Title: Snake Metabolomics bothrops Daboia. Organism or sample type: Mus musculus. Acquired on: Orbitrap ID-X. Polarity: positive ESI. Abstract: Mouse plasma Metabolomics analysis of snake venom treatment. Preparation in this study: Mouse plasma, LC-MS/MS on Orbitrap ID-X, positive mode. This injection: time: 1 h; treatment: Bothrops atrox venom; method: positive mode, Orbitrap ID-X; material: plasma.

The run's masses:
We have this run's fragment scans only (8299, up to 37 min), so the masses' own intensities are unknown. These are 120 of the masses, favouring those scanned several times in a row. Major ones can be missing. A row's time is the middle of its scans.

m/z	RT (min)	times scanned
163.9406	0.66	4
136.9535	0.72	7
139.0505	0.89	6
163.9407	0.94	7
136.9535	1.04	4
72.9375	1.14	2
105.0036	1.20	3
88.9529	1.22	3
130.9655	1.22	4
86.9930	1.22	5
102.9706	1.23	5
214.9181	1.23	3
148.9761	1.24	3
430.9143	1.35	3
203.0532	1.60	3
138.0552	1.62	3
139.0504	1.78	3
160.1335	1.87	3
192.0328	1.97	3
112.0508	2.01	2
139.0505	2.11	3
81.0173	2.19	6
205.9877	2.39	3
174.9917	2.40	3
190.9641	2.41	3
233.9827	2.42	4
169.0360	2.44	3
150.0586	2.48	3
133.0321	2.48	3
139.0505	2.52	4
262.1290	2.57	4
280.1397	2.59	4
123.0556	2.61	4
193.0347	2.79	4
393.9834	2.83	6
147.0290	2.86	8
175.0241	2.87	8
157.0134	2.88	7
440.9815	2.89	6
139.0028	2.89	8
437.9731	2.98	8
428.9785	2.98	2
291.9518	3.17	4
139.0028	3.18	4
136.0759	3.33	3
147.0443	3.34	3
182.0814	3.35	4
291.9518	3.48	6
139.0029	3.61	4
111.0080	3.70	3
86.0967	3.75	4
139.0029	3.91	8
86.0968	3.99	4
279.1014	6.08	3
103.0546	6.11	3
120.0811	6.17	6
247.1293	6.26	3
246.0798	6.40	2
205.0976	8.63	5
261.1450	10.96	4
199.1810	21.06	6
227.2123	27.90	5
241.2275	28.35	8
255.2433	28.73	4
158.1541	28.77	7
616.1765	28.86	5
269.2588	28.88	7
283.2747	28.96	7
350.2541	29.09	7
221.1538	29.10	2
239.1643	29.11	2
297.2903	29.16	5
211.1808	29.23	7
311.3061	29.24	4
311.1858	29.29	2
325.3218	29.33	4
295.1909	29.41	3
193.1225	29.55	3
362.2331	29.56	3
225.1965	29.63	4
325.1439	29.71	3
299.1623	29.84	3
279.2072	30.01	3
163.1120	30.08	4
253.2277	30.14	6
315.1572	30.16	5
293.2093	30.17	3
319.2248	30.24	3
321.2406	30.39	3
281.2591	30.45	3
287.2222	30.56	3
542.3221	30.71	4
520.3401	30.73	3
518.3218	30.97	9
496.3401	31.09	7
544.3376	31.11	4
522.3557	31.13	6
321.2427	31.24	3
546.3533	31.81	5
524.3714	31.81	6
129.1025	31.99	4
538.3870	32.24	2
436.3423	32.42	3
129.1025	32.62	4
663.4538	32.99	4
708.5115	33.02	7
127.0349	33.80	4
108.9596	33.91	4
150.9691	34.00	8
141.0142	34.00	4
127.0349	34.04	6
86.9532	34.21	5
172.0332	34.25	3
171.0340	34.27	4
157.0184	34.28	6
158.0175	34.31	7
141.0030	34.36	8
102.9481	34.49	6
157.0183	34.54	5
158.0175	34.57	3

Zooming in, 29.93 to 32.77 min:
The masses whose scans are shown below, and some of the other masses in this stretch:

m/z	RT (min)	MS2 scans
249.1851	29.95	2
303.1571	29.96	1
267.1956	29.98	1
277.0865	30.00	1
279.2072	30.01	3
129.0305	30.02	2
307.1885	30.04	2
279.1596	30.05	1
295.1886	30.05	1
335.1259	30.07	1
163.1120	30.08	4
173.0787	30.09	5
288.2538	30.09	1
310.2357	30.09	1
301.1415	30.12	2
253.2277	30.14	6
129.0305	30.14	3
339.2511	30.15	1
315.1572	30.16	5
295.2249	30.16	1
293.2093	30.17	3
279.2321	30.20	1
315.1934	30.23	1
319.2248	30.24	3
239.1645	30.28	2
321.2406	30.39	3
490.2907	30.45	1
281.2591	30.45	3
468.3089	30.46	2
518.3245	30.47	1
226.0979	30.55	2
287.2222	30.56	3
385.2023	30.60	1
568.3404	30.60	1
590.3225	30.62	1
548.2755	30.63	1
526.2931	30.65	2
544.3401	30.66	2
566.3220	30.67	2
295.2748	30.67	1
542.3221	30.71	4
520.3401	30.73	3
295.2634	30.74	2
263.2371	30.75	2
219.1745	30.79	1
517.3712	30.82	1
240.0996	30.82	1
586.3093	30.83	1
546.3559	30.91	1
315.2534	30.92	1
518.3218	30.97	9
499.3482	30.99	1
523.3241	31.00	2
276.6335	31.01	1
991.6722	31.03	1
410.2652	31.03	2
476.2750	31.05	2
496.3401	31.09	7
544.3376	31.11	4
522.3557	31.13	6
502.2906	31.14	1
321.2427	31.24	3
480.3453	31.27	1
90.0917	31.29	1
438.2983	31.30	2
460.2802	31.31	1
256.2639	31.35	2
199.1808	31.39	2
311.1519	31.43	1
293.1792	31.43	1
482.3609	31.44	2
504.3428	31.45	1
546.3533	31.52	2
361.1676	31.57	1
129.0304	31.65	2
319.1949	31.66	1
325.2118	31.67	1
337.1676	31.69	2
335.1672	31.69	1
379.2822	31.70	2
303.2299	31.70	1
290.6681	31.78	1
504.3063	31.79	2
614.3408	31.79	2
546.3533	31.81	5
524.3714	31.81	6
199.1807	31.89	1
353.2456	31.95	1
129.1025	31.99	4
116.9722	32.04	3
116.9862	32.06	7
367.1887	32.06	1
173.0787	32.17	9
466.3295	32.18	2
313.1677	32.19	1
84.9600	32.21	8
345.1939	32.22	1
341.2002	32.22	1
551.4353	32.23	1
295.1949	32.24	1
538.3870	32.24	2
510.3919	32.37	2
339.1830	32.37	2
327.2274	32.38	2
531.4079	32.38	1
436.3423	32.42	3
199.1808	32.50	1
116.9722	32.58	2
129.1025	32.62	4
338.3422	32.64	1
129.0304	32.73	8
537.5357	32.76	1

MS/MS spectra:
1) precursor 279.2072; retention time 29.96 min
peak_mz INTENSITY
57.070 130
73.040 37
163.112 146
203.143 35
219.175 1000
Ion C16H27N2O2+, likely [M+H]+ of C16H26N2O2; structure open. Class: Benzene and substituted derivatives.
Assigned peaks:
  219.175 = C15H23O+
  163.112 = C11H15O+
  57.070 = C4H9+
Structure candidates for C16H26N2O2 [M+H]+, most likely first:
  14% CN(Cc1cc(C(C)(C)C)c(O)c(C(C)(C)C)c1)N=O (in silico)
  11% (3,5-ditert-butyl-4-hydroxyphenyl)methylurea, CC(C)(C)c1cc(CNC(N)=O)cc(C(C)(C)C)c1O
  75% something else

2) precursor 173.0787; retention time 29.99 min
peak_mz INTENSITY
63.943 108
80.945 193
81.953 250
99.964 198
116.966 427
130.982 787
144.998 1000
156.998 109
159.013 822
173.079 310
Ion formula probably C6H14NaO4+. Some main peaks are unassigned, so the spectrum may be mixed.

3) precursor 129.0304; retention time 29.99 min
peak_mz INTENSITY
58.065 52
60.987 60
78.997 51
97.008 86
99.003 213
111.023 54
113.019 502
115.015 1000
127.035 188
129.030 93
Reads as magnesium adduct ion (MgC6H5N2+).

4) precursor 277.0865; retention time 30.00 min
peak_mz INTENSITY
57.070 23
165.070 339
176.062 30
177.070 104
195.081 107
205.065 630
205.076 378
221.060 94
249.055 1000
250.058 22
Ion formula probably C18H13O3+.
Assigned peaks:
  249.055 = C16H9O3+
  221.060 = C15H9O2+
  205.065 = C15H9O+
  195.081 = C14H11O+
  177.070 = C14H9+
  165.070 = C13H9+
Structure candidates for C18H14O4 [M+H-H2O]+, most likely first:
  33% 5-ethoxycarbonylphenanthrene-4-carboxylic acid, CCOC(=O)c1cccc2ccc3cccc(C(=O)O)c3c12
  67% something else

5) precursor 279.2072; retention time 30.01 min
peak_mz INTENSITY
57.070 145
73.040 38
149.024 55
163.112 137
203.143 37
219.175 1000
Ion C16H27N2O2+, likely [M+H]+ of C16H26N2O2; structure open. Class: Benzene and substituted derivatives.
Assigned peaks:
  219.175 = C15H23O+
  163.112 = C11H15O+
  57.070 = C4H9+
Structure candidates for C16H26N2O2 [M+H]+, most likely first:
  14% CN(Cc1cc(C(C)(C)C)c(O)c(C(C)(C)C)c1)N=O (in silico)
  11% (3,5-ditert-butyl-4-hydroxyphenyl)methylurea, CC(C)(C)c1cc(CNC(N)=O)cc(C(C)(C)C)c1O
  75% something else

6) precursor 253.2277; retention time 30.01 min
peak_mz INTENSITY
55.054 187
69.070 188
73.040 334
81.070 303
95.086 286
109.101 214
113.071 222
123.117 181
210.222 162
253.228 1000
Ion formula probably C15H29N2O+. A better scan would help confirm this.
Assigned peaks:
  253.228 = C15H29N2O+ precursor
  210.222 = C14H28N+
  123.117 = C9H15+
  113.071 = C5H9N2O+
  109.101 = C8H13+
  95.086 = C7H11+
  81.070 = C6H9+
  73.040 = C2H5N2O+
  69.070 = C5H9+
  55.054 = C4H7+

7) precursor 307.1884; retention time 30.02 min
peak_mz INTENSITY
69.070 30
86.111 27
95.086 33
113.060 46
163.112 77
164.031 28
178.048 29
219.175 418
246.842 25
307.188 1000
No confident match or formula.

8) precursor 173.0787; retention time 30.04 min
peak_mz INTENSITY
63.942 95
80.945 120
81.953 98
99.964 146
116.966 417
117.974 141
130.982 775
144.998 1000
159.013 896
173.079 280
Ion formula probably C6H14NaO4+. Some main peaks are unassigned, so the spectrum may be mixed.

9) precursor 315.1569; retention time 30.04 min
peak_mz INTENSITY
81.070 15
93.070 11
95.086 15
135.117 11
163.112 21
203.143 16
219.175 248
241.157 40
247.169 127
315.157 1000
Ion C17H24NaO4+, likely [M+Na]+ of C17H24O4; structure open. A better scan would help confirm this.
Assigned peaks:
  315.157 = C17H24NaO4+ precursor
  247.169 = C16H23O2+
  241.157 = C15H22NaO+
  219.175 = C15H23O+
  203.143 = C14H19O+
  163.112 = C11H15O+
  135.117 = C10H15+
  95.086 = C7H11+
  93.070 = C7H9+
  81.070 = C6H9+

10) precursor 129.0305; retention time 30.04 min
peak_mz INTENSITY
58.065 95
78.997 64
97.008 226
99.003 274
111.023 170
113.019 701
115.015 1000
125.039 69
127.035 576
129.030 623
Reads as magnesium adduct ion (MgC6H5N2+).

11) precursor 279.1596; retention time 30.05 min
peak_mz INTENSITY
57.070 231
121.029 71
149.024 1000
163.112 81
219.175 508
Tentatively Diisobutyl phthalate, CC(C)COC(=O)c1ccccc1C(=O)OCC(C)C or a related isomer (C16H22O4, [M+H]+). Class: Benzene and substituted derivatives.
Assigned peaks:
  163.112 = C11H15O+
  149.024 = C8H5O3+
  121.029 = C7H5O2+
  57.070 = C4H9+

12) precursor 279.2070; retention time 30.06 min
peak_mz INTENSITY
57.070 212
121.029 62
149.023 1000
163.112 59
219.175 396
Ion C16H27N2O2+, likely [M+H]+ of C16H26N2O2; structure open. Some main peaks are unassigned, so the spectrum may be mixed.

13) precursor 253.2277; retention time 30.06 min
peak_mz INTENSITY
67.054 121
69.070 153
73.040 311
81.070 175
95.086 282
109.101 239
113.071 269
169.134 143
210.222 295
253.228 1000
Ion formula probably C15H29N2O+. A better scan would help confirm this.
Assigned peaks:
  253.228 = C15H29N2O+ precursor
  210.222 = C14H28N+
  169.134 = C9H17N2O+
  113.071 = C5H9N2O+
  109.101 = C8H13+
  95.086 = C7H11+
  81.070 = C6H9+
  73.040 = C2H5N2O+
  69.070 = C5H9+
  67.054 = C5H7+

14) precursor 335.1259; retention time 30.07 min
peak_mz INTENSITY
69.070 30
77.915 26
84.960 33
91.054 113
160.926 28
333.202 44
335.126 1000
Ion C19H20NaO4+, likely [M+Na]+ of C19H20O4; structure open.
Assigned peaks:
  335.126 = C19H20NaO4+ precursor
  91.054 = C7H7+
  69.070 = C5H9+
Structure candidates for C19H20O4 [M+Na]+, most likely first:
  46% Benzyl butyl phthalate, CCCCOC(=O)c1ccccc1C(=O)OCc1ccccc1
  54% something else

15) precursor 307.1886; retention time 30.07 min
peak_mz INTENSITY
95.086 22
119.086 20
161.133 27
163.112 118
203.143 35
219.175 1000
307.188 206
Tentative formulas, best first: C16H28NaO4+, score 0.22.

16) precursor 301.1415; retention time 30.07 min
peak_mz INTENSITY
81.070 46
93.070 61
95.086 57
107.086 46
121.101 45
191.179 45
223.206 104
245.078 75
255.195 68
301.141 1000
Elutes with scan 11, and together they fit one molecule, C16H22O4, as [M+H]+ there and [M+Na]+ here. The ion is then C16H22NaO4+.
Assigned peaks:
  301.141 = C16H22NaO4+ precursor
  245.078 = C12H14NaO4+
  121.101 = C9H13+
  107.086 = C8H11+
  95.086 = C7H11+
  93.070 = C7H9+
  81.070 = C6H9+

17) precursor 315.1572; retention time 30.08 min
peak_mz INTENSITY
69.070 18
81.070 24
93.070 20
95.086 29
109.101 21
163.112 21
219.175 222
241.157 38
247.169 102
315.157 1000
Ion C17H24NaO4+, likely [M+Na]+ of C17H24O4; structure open.
Assigned peaks:
  315.157 = C17H24NaO4+ precursor
  247.169 = C16H23O2+
  241.157 = C15H22NaO+
  219.175 = C15H23O+
  163.112 = C11H15O+
  109.101 = C8H13+
  95.086 = C7H11+
  93.070 = C7H9+
  81.070 = C6H9+
  69.070 = C5H9+

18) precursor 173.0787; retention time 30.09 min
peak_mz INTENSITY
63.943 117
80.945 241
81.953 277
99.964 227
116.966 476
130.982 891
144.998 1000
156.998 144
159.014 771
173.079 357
Ion formula probably C6H14NaO4+. Some main peaks are unassigned, so the spectrum may be mixed.

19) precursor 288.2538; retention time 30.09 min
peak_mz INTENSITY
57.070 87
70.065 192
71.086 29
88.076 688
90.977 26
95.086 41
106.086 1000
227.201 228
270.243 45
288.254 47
Lauryl diethanolamide, C16H33NO3, [M+H]+, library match (level 2). SMILES CCCCCCCCCCCC(=O)N(CCO)CCO Chain, branch and double-bond positions are not determined. Belongs to Fatty Acyls.
Assigned peaks:
  288.254 = C16H34NO3+ precursor
  270.243 = C16H32NO2+
  227.201 = C14H27O2+
  106.086 = C4H12NO2+
  95.086 = C7H11+
  88.076 = C4H10NO+
  71.086 = C5H11+
  70.065 = C4H8N+
  57.070 = C4H9+

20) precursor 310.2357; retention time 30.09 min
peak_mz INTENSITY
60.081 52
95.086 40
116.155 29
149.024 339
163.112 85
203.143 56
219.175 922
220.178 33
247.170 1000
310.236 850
Appears at about the same time as scan 19, and together they fit one molecule, C16H33NO3, as [M+H]+ there and [M+Na]+ here. So this ion is probably C16H33NNaO3+.

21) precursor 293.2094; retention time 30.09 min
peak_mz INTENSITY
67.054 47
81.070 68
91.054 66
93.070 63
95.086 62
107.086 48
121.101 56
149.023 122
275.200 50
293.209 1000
Ion formula probably C16H30NaO3+. A better scan would help confirm this.
Assigned peaks:
  293.209 = C16H30NaO3+ precursor
  121.101 = C9H13+
  107.086 = C8H11+
  95.086 = C7H11+
  93.070 = C7H9+
  91.054 = C7H7+
  81.070 = C6H9+
  67.054 = C5H7+

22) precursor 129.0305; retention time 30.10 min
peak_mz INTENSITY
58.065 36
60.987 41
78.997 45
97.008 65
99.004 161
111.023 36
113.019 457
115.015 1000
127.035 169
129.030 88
Reads as magnesium adduct ion (MgC6H5N2+).

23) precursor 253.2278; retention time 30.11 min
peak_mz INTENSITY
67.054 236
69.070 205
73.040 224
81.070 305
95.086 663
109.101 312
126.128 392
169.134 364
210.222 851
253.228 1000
Ion formula probably C15H29N2O+. A better scan would help confirm this.
Assigned peaks:
  253.228 = C15H29N2O+ precursor
  210.222 = C14H28N+
  169.134 = C9H17N2O+
  126.128 = C8H16N+
  109.101 = C8H13+
  95.086 = C7H11+
  81.070 = C6H9+
  73.040 = C2H5N2O+
  69.070 = C5H9+
  67.054 = C5H7+

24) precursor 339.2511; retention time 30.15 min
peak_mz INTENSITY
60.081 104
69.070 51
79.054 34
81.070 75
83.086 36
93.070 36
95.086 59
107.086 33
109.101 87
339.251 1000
No annotation.

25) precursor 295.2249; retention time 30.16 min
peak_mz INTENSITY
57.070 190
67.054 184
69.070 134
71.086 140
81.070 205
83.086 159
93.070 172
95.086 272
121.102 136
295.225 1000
Tentative formulas, best first: C16H32NaO3+, score 0.08.

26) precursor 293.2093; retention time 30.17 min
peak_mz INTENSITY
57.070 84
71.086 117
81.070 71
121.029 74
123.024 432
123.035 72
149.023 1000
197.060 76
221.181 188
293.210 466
Ion formula probably C16H30NaO3+. A better scan would help confirm this.

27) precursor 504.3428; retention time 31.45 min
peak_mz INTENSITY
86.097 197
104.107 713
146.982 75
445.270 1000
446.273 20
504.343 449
Tentatively the lipid LPC O-16:0 (C24H52NO6P, [M+Na]+).
Assigned peaks:
  504.343 = C24H52NNaO6P+ precursor
  445.270 = C21H43NaO6P+
  146.982 = C2H5NaO4P+
  104.107 = C5H14NO+
  86.097 = C5H12N+

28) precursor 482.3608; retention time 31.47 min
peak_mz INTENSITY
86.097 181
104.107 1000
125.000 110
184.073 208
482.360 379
Comes out with scan 27, and the two masses fit one molecule, C24H52NO6P, as [M+Na]+ there and [M+H]+ here. Likely the lipid LPC O-16:0 (C24H52NO6P, [M+H]+).
Assigned peaks:
  482.360 = C24H53NO6P+ precursor
  184.073 = C5H15NO4P+
  125.000 = C2H6O4P+
  104.107 = C5H14NO+
  86.097 = C5H12N+

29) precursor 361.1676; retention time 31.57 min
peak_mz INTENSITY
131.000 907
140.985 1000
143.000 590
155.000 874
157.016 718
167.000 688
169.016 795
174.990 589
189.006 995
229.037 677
Reads as nickel adduct ion (NiC17H34NOCl+).

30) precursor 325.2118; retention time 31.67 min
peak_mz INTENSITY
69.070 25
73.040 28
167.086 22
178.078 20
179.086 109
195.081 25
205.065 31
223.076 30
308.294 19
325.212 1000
Tentative formulas, best first: C17H29N2O4+, score 0.12.

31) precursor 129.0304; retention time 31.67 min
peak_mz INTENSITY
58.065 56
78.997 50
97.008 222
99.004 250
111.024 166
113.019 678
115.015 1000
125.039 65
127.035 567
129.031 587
Reads as magnesium adduct ion (MgC6H5N2+).

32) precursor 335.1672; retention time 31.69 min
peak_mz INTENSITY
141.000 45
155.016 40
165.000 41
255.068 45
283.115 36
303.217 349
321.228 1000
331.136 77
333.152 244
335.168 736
Reads as iron adduct ion (FeC18H31O2+).

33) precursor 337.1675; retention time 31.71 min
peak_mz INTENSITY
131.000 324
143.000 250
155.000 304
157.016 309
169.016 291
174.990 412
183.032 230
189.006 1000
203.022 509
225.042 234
Likely metal adduct ion.

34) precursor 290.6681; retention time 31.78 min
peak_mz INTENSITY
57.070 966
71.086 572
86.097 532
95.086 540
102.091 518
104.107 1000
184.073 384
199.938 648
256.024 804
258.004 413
Unassigned.

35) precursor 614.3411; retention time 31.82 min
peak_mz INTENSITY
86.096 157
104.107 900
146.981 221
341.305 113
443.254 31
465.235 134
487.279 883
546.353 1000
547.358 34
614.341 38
No annotation.

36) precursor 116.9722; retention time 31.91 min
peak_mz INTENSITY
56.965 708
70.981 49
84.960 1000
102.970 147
Likely inorganic or metal-containing ion.

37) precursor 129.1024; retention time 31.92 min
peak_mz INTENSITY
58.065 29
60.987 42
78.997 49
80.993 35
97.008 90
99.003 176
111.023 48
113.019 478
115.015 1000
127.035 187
Composition C6H13N2O+; not identified further. May be an in-source fragment. Some main peaks are unassigned, so the spectrum may be mixed.

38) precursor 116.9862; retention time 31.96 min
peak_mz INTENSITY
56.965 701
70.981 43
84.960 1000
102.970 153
Likely inorganic or metal-containing ion.

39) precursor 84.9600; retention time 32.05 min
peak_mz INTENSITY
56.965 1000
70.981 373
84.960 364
Reads as calcium adduct ion (CaCHO2+).

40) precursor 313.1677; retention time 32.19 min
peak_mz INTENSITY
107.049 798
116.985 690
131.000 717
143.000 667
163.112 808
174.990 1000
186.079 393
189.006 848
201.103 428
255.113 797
Not annotated.

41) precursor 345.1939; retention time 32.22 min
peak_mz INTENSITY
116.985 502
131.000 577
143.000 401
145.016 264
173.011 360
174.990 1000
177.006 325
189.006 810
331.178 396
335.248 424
No annotation.

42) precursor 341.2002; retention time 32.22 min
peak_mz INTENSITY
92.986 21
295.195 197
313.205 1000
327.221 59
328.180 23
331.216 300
Precursor loses CO to 313.205, CH2O2 to 295.195.

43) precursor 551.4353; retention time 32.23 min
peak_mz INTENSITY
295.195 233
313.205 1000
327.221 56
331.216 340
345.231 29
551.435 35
Tentative formulas, best first: C32H60N2O3P+, score 0.11.

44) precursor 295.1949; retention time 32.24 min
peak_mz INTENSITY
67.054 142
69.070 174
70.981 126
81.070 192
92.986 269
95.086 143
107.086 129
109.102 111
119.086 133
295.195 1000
Unknown.

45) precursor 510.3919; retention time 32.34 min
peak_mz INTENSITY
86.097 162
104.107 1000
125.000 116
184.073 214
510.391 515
Likely the lipid LPC O-18:0 (C26H56NO6P, [M+H]+).
Assigned peaks:
  510.391 = C26H57NO6P+ precursor
  184.073 = C5H15NO4P+
  125.000 = C2H6O4P+
  104.107 = C5H14NO+
  86.097 = C5H12N+

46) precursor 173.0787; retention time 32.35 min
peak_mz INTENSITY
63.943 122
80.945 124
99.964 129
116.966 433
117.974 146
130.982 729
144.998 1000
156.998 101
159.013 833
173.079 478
Ion formula probably C6H14NaO4+. Some main peaks are unassigned, so the spectrum may be mixed.

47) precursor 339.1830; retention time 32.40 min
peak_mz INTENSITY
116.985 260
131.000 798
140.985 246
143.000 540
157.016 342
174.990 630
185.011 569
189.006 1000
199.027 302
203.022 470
Reads as nickel adduct ion (NiC18H33O2+).

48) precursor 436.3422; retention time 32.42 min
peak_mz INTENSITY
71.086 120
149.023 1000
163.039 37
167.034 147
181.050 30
Ion C26H46NO4+, likely [M+NH4]+ of C26H42O4; structure open. Class: Benzene and substituted derivatives.
Assigned peaks:
  167.034 = C8H7O4+
  149.023 = C8H5O3+
  71.086 = C5H11+
Structure candidates for C26H42O4 [M+NH4]+, most likely first:
  11% Dinonyl phthalate, CCCCCCCCCOC(=O)c1ccccc1C(=O)OCCCCCCCCC
  5% Octyl decyl phthalate, CCCCCCCCCCOC(=O)c1ccccc1C(=O)OCCCCCCCC
  4% 1-O-heptyl 2-O-undecyl benzene-1,2-dicarboxylate, CCCCCCCCCCCOC(=O)c1ccccc1C(=O)OCCCCCCC
  3% bis(2-ethylheptyl) benzene-1,2-dicarboxylate, CCCCCC(CC)COC(=O)c1ccccc1C(=O)OCC(CC)CCCCC
  77% something else

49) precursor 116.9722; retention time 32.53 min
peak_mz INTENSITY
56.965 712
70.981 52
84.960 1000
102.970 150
Likely inorganic or metal-containing ion.

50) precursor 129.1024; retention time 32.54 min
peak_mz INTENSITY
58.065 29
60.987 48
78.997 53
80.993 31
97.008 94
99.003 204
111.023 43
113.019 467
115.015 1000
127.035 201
Composition C6H13N2O+; not identified further. May be an in-source fragment. Some main peaks are unassigned, so the spectrum may be mixed.

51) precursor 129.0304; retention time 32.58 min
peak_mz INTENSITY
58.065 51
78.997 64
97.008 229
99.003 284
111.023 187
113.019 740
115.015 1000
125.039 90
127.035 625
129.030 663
Reads as magnesium adduct ion (MgC6H5N2+).

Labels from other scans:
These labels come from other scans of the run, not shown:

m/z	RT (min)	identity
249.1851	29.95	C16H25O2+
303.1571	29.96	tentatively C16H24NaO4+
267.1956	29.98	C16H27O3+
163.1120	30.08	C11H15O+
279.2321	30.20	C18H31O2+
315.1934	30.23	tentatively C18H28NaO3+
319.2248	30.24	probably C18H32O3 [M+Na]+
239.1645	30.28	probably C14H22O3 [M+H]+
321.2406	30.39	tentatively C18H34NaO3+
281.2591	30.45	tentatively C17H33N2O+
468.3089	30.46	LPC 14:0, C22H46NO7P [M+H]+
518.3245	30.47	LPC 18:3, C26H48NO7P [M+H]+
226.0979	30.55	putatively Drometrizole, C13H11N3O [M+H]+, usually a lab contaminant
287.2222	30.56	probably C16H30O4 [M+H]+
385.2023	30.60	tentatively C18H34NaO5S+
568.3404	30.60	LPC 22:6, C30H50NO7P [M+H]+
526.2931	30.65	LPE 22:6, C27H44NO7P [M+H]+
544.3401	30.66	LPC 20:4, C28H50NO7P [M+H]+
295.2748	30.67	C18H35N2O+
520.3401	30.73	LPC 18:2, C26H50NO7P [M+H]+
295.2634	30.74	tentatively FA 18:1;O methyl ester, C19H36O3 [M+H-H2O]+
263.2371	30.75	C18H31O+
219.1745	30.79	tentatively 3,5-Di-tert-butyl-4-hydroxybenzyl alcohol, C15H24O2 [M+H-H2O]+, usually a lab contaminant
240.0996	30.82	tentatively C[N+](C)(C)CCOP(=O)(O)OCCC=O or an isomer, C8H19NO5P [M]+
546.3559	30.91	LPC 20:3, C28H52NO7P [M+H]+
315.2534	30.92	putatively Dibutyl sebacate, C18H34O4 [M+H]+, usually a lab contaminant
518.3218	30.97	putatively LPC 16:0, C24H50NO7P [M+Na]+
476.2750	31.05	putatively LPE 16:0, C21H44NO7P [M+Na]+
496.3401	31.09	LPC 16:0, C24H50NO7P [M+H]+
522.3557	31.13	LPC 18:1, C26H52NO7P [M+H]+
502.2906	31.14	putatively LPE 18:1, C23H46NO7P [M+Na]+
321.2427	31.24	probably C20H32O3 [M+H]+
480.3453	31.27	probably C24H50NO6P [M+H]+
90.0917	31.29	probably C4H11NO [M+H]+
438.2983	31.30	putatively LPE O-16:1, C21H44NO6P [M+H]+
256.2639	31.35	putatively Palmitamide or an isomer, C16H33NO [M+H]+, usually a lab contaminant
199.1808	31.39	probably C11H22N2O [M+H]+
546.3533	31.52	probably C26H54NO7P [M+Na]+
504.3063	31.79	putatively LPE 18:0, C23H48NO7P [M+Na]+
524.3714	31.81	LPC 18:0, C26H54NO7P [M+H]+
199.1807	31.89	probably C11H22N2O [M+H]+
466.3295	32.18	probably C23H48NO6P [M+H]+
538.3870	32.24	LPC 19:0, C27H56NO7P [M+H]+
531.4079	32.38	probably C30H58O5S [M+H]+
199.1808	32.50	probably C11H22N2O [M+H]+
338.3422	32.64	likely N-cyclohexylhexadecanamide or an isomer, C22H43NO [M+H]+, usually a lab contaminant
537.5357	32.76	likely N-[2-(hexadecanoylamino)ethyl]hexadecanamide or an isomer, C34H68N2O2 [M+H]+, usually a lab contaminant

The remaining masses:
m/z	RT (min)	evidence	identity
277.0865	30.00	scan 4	tentatively C18H13O3+
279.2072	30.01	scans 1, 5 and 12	probably C16H26N2O2 [M+H]+
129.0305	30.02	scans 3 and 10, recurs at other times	probably a magnesium adduct ion (perhaps background, or a peak's tail)
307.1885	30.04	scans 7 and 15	no label
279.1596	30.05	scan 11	tentatively Diisobutyl phthalate or an isomer, C16H22O4 [M+H]+, usually a lab contaminant
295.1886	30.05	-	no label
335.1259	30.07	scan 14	probably C19H20O4 [M+Na]+
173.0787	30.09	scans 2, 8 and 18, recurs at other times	tentatively C6H14NaO4+ (the spectrum may be mixed) (perhaps background, or a peak's tail)
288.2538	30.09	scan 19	putatively Lauryl diethanolamide or an isomer, C16H33NO3 [M+H]+, usually a lab contaminant
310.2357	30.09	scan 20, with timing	probably [M+Na]+ of the molecule that gives 288.2538 (putatively Lauryl diethanolamide or an isomer), usually a lab contaminant
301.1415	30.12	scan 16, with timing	probably [M+Na]+ of the molecule that gives 279.1596 (tentatively Diisobutyl phthalate or an isomer), usually a lab contaminant
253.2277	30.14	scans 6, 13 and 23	tentatively C15H29N2O+
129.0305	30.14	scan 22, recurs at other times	probably a magnesium adduct ion (perhaps background, or a peak's tail)
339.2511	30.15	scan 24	no label
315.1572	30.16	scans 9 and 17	probably C17H24O4 [M+Na]+
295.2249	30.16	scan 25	no label
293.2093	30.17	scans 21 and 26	tentatively C16H30NaO3+
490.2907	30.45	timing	probably [M+Na]+ of the molecule that gives 468.3089 (LPC 14:0)
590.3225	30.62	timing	probably [M+Na]+ of the molecule that gives 568.3404 (LPC 22:6)
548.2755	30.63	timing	probably [M+Na]+ of the molecule that gives 526.2931 (LPE 22:6)
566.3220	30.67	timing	probably [M+Na]+ of the molecule that gives 544.3401 (LPC 20:4)
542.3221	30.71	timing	probably [M+Na]+ of the molecule that gives 520.3401 (LPC 18:2)
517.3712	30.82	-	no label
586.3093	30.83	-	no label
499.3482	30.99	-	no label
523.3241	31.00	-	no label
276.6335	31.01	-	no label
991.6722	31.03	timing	probably [2M+H]+ of the molecule that gives 496.3401 (LPC 16:0)
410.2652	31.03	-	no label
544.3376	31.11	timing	probably [M+Na]+ of the molecule that gives 522.3557 (LPC 18:1)
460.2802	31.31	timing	probably [M+Na]+ of the molecule that gives 438.2983 (putatively LPE O-16:1)
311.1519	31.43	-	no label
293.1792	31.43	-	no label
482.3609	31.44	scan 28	likely LPC O-16:0, C24H52NO6P [M+H]+
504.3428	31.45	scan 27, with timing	probably [M+Na]+ of the molecule that gives 482.3609 (likely LPC O-16:0)
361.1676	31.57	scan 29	probably a nickel adduct ion
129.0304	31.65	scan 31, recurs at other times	probably a magnesium adduct ion (perhaps background, or a peak's tail)
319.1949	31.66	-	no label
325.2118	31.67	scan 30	no label
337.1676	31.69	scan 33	probably a metal adduct ion
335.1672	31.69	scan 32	probably an iron adduct ion
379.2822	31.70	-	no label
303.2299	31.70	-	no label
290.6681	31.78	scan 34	no label
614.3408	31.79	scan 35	no label
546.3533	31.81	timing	probably [M+Na]+ of the molecule that gives 524.3714 (LPC 18:0)
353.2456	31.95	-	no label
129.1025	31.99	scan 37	probably C6H13N2O+ (the spectrum may be mixed)
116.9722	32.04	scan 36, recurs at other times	probably an inorganic or metal-containing ion (perhaps background, or a peak's tail)
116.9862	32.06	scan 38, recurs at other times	probably an inorganic or metal-containing ion (perhaps background, or a peak's tail)
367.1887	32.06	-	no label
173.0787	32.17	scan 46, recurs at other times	tentatively C6H14NaO4+ (the spectrum may be mixed) (perhaps background, or a peak's tail)
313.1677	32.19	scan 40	no label
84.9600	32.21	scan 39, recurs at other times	probably a calcium adduct ion (perhaps background, or a peak's tail)
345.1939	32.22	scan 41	no label
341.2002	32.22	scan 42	no label
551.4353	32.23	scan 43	no label
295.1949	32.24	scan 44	no label
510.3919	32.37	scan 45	likely LPC O-18:0, C26H56NO6P [M+H]+
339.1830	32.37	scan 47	probably a nickel adduct ion
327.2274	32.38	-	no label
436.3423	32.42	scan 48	probably C26H42O4 [M+NH4]+
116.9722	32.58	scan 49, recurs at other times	probably an inorganic or metal-containing ion (perhaps background, or a peak's tail)
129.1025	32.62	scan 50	probably C6H13N2O+ (the spectrum may be mixed)
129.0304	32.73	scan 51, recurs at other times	probably a magnesium adduct ion (perhaps background, or a peak's tail)

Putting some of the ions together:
- At 30.05 min, 2 masses probably come from one molecule, tentatively Diisobutyl phthalate or an isomer (C16H22O4), usually a lab contaminant: 279.1596 [M+H]+ and 301.1415 [M+Na]+.
- At 30.09 min, 2 masses probably come from one molecule, putatively Lauryl diethanolamide or an isomer (C16H33NO3), usually a lab contaminant: 288.2538 [M+H]+ and 310.2357 [M+Na]+.
- At 30.46 min, 2 masses probably come from one molecule, LPC 14:0 (C22H46NO7P): 468.3089 [M+H]+ and 490.2907 [M+Na]+.
- At 30.60 min, 2 masses probably come from one molecule, LPC 22:6 (C30H50NO7P): 568.3404 [M+H]+ and 590.3225 [M+Na]+.
- At 30.65 min, 2 masses probably come from one molecule, LPE 22:6 (C27H44NO7P): 526.2931 [M+H]+ and 548.2755 [M+Na]+.
- At 30.66 min, 2 masses probably come from one molecule, LPC 20:4 (C28H50NO7P): 544.3401 [M+H]+ and 566.3220 [M+Na]+.
- At 30.73 min, 2 masses probably come from one molecule, LPC 18:2 (C26H50NO7P): 520.3401 [M+H]+ and 542.3221 [M+Na]+.
- At 31.09 min, 2 masses probably come from one molecule, LPC 16:0 (C24H50NO7P): 496.3401 [M+H]+ and 991.6722 [2M+H]+.
- At 31.13 min, 2 masses probably come from one molecule, LPC 18:1 (C26H52NO7P): 522.3557 [M+H]+ and 544.3376 [M+Na]+.
- At 31.30 min, 2 masses probably come from one molecule, putatively LPE O-16:1 (C21H44NO6P): 438.2983 [M+H]+ and 460.2802 [M+Na]+.
- At 31.44 min, 2 masses probably come from one molecule, likely LPC O-16:0 (C24H52NO6P): 482.3609 [M+H]+ and 504.3428 [M+Na]+.
- At 31.81 min, 2 masses probably come from one molecule, LPC 18:0 (C26H54NO7P): 524.3714 [M+H]+ and 546.3533 [M+Na]+.